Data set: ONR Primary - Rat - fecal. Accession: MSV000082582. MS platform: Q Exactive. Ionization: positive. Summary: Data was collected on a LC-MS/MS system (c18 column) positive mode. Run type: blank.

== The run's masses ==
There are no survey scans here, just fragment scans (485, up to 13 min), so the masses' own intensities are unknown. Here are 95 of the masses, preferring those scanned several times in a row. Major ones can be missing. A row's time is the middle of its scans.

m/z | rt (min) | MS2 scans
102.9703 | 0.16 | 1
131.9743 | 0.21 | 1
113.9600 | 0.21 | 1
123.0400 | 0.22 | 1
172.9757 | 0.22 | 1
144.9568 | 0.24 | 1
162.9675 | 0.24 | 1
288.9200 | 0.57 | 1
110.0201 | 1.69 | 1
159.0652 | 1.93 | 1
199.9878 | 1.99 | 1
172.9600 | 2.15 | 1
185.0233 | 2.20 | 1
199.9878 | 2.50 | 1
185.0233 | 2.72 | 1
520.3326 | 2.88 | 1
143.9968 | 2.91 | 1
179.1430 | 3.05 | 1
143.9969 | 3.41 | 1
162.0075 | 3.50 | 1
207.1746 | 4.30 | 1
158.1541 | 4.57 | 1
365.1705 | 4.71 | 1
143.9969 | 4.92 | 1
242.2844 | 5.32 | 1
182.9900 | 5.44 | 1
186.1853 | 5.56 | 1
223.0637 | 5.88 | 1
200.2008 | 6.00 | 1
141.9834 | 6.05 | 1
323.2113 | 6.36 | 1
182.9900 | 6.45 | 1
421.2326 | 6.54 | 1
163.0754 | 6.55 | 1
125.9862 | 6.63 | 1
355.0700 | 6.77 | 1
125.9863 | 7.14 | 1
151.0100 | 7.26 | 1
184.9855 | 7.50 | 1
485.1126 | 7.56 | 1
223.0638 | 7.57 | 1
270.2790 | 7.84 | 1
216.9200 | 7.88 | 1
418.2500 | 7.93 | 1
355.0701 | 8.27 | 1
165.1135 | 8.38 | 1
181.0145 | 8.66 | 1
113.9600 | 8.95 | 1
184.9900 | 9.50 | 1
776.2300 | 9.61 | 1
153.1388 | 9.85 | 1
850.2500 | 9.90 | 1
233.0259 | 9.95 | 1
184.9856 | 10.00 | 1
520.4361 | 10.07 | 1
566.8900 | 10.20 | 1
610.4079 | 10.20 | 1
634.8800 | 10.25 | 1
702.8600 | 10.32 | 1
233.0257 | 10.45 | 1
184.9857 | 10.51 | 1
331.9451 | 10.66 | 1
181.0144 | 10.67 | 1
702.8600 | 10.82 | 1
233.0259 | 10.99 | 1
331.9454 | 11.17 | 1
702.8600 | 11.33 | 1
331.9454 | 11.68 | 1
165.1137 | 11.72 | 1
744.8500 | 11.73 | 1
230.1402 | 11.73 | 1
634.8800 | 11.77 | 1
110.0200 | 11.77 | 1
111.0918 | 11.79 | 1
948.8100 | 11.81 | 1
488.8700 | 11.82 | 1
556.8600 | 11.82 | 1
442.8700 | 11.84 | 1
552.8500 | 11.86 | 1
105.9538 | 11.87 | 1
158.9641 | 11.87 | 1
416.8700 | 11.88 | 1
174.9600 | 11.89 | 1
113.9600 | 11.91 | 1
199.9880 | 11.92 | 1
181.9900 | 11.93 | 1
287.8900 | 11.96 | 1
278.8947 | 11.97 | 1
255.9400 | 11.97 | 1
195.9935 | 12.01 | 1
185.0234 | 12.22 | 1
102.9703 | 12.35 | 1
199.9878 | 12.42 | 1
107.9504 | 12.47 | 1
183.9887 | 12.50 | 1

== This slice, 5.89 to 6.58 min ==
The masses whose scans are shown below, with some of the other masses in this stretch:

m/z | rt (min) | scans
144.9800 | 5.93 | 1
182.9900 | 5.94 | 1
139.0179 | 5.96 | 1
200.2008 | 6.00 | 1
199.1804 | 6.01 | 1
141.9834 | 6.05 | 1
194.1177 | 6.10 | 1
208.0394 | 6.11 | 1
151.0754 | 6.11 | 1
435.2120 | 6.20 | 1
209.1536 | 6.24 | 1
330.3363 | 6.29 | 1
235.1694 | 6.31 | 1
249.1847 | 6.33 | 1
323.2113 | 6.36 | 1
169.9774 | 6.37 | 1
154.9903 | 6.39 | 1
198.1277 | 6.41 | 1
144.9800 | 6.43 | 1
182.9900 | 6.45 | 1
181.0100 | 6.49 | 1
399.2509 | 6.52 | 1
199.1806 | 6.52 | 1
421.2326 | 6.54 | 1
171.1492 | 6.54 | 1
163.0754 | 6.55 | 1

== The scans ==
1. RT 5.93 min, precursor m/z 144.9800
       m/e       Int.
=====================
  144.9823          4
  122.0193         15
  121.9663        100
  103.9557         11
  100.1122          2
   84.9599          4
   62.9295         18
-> Likely inorganic or metal-containing ion. (p = 0.80)

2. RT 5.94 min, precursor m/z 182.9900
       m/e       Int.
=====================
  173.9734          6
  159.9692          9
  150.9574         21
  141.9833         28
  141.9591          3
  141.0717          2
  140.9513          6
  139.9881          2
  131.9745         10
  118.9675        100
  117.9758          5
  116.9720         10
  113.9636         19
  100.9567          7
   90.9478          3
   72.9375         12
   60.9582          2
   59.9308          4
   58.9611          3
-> Likely inorganic or metal-containing ion. (p = 0.80)

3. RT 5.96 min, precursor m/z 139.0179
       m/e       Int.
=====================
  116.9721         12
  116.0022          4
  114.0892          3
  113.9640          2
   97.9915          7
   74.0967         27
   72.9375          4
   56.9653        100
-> Likely inorganic or metal-containing ion. (p = 0.80)

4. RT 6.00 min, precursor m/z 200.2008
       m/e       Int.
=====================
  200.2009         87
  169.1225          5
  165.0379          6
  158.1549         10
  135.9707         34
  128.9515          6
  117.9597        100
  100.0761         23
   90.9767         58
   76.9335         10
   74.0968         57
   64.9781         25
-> C12H26NO+; most likely C12H25NO as [M+H]+. No structure assigned. Some main peaks are unassigned, so the spectrum may be mixed.

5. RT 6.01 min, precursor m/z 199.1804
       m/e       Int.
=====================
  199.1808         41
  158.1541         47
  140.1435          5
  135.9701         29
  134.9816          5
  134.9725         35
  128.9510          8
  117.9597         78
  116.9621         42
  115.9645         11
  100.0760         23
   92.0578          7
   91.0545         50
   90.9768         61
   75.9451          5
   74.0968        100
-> The ion is C11H23N2O+.

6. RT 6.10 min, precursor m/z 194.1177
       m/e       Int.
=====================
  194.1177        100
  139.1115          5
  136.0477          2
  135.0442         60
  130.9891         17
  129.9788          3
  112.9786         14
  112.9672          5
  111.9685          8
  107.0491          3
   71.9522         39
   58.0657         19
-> C11H16NO2+; most likely C11H16NO2 as [M]+. No structure assigned. (p = 0.81).
Ranked candidates for C11H16NO2 [M]+:
(4-carboxyphenyl)methyl-trimethylazanium, C[N+](C)(C)Cc1ccc(C(=O)O)cc1 0.48
(3-carboxyphenyl)methyl-trimethylazanium, C[N+](C)(C)Cc1cccc(C(=O)O)c1 0.03
something else 0.49
Fragment ions:
58.0657: C3H8N+
107.0491: C7H7O+
135.0442: C8H7O2+
139.1115: C9H15O+
194.1177: C11H16NO2+ precursor

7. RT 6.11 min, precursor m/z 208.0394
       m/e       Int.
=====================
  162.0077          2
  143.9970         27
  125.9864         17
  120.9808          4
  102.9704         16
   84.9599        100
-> Likely calcium adduct ion: CaC7H10N3O2+. (p = 0.80)

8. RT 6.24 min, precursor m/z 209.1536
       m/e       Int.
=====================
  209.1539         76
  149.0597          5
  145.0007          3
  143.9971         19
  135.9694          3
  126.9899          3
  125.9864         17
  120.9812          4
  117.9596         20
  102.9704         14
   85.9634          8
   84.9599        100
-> The ion is C13H21O2+. This scan alone may not settle the call. Some main peaks are unassigned, so the spectrum may be mixed.

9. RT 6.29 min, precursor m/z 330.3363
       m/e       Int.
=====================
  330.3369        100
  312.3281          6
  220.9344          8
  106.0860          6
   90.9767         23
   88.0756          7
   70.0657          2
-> The ion is C20H44NO2+.

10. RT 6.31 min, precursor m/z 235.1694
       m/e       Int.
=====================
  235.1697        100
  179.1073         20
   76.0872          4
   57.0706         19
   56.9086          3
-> Tentatively 3,5-Ditert-butyl-4-hydroxybenzaldehyde, CC(C)(C)c1cc(C=O)cc(C(C)(C)C)c1O or a related isomer (C15H22O2, [M+H]+). (p = 0.53).
Ranked candidates for C15H22O2 [M+H]+:
3,5-Ditert-butyl-4-hydroxybenzaldehyde, CC(C)(C)c1cc(C=O)cc(C(C)(C)C)c1O 0.43
3,5-Di-tert-butylsalicylaldehyde, CC(C)(C)c1cc(C=O)c(O)c(C(C)(C)C)c1 0.10
something else 0.47
Fragment ions:
57.0706: C4H9+
179.1073: C11H15O2+
235.1697: C15H23O2+ precursor

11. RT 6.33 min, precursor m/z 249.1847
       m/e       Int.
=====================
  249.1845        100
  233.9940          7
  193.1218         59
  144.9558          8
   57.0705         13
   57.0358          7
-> [M+H]+ of C16H24O2; best candidate, uncertain: 3',5'-Bis(tert-butyl)-4'-hydroxyacetophenone, CC(=O)c1cc(C(C)(C)C)c(O)c(C(C)(C)C)c1. (p = 0.52).
Ranked candidates for C16H24O2 [M+H]+:
3',5'-Bis(tert-butyl)-4'-hydroxyacetophenone, CC(=O)c1cc(C(C)(C)C)c(O)c(C(C)(C)C)c1 0.52
4-tert-butyl-2,2,6,7-tetramethyl-3H-1-benzofuran-5-ol, Cc1c(C)c2c(c(C(C)(C)C)c1O)CC(C)(C)O2 0.10
1-(4-butoxyphenyl)-2-methylpentan-1-one, CCCCOc1ccc(C(=O)C(C)CCC)cc1 0.05
something else 0.33
Fragment ions:
57.0705: C4H9+
193.1218: C12H17O2+
249.1845: C16H25O2+ precursor

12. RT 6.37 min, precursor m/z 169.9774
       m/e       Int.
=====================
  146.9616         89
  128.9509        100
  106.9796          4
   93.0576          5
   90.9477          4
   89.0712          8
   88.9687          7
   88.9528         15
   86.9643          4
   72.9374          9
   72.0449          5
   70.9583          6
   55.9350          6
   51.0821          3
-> Likely inorganic or metal-containing ion. (p = 0.80)

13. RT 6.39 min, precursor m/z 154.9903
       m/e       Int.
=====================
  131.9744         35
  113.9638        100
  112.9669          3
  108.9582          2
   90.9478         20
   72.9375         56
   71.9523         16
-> Likely inorganic or metal-containing ion. (p = 0.80)

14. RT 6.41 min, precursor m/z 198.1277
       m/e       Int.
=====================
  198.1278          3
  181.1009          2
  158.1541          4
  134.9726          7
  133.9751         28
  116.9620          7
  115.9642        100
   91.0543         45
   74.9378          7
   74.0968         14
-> The ion is C14H16N+. Some main peaks are unassigned, so the spectrum may be mixed.

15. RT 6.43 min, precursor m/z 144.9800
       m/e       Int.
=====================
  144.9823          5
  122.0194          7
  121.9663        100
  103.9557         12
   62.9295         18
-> Likely inorganic or metal-containing ion. (p = 0.80)

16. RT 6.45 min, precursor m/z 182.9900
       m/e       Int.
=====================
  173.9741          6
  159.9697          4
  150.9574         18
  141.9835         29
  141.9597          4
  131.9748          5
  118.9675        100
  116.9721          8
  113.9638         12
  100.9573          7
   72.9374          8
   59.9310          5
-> Likely inorganic or metal-containing ion. (p = 0.80)

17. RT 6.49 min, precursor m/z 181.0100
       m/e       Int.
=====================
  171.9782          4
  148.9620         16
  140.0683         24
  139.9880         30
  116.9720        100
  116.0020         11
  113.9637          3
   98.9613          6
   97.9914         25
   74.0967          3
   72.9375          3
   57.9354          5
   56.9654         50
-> Likely inorganic or metal-containing ion. (p = 0.80)

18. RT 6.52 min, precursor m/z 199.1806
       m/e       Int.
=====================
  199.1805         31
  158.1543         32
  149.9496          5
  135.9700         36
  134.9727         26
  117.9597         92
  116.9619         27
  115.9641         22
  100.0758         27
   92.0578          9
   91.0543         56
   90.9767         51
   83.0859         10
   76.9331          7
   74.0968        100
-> The ion is C11H23N2O+. Some main peaks are unassigned, so the spectrum may be mixed.

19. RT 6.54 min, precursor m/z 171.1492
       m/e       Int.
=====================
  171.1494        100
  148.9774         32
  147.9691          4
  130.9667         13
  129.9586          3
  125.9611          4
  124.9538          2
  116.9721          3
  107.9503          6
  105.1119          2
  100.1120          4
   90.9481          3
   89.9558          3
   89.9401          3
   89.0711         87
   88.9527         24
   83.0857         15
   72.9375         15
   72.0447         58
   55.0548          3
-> [M+H]+ of C9H18N2O; best candidate, uncertain: 3-Cyclohexyl-1,1-dimethylurea, CN(C)C(=O)NC1CCCCC1. (p = 0.58).
Ranked candidates for C9H18N2O [M+H]+:
3-Cyclohexyl-1,1-dimethylurea, CN(C)C(=O)NC1CCCCC1 0.58
something else 0.42
Fragment ions:
72.0447: C3H6NO+
83.0857: C6H11+
89.0711: C3H9N2O+
100.1120: C6H14N+
171.1494: C9H19N2O+ precursor

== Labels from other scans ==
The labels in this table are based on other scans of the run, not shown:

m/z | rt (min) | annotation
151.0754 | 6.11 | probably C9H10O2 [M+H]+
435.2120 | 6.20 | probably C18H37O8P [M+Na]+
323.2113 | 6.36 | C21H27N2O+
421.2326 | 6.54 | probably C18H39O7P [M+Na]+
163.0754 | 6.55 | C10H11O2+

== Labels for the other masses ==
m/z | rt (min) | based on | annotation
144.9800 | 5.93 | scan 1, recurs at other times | probably an inorganic or metal-containing ion (perhaps background, or a peak's tail)
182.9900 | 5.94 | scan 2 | probably an inorganic or metal-containing ion
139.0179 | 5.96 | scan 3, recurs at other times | probably an inorganic or metal-containing ion (perhaps background, or a peak's tail)
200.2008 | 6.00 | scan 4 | probably C12H25NO [M+H]+ (the spectrum may be mixed)
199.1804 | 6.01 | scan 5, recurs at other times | probably C11H23N2O+ (perhaps background, or a peak's tail)
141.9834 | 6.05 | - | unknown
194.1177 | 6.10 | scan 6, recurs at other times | probably C11H16NO2 [M]+ (perhaps background, or a peak's tail)
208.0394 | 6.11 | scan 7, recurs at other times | probably a calcium adduct ion (perhaps background, or a peak's tail)
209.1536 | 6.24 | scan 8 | probably C13H21O2+ (the spectrum may be mixed)
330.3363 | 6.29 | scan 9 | probably C20H44NO2+
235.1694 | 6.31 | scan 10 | tentatively 3,5-Ditert-butyl-4-hydroxybenzaldehyde or an isomer, C15H22O2 [M+H]+, usually a lab contaminant
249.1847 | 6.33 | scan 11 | tentatively 3',5'-Bis(tert-butyl)-4'-hydroxyacetophenone, C16H24O2 [M+H]+, usually a lab contaminant
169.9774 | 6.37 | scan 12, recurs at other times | probably an inorganic or metal-containing ion (perhaps background, or a peak's tail)
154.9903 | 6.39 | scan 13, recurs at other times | probably an inorganic or metal-containing ion (perhaps background, or a peak's tail)
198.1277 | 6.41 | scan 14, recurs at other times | probably C14H16N+ (the spectrum may be mixed) (perhaps background, or a peak's tail)
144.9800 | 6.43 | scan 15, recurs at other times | probably an inorganic or metal-containing ion (perhaps background, or a peak's tail)
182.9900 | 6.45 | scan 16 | probably an inorganic or metal-containing ion
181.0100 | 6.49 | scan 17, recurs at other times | probably an inorganic or metal-containing ion (perhaps background, or a peak's tail)
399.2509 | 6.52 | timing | probably [M+H]+ of the molecule that gives 421.2326 (C18H39O7P)
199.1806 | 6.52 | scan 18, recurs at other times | probably C11H23N2O+ (the spectrum may be mixed) (perhaps background, or a peak's tail)
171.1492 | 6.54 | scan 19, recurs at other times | tentatively 3-Cyclohexyl-1,1-dimethylurea, C9H18N2O [M+H]+ (perhaps background, or a peak's tail)

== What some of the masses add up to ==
- At 6.54 min, 2 masses probably come from one molecule, C18H39O7P: 421.2326 [M+Na]+ and 399.2509 [M+H]+.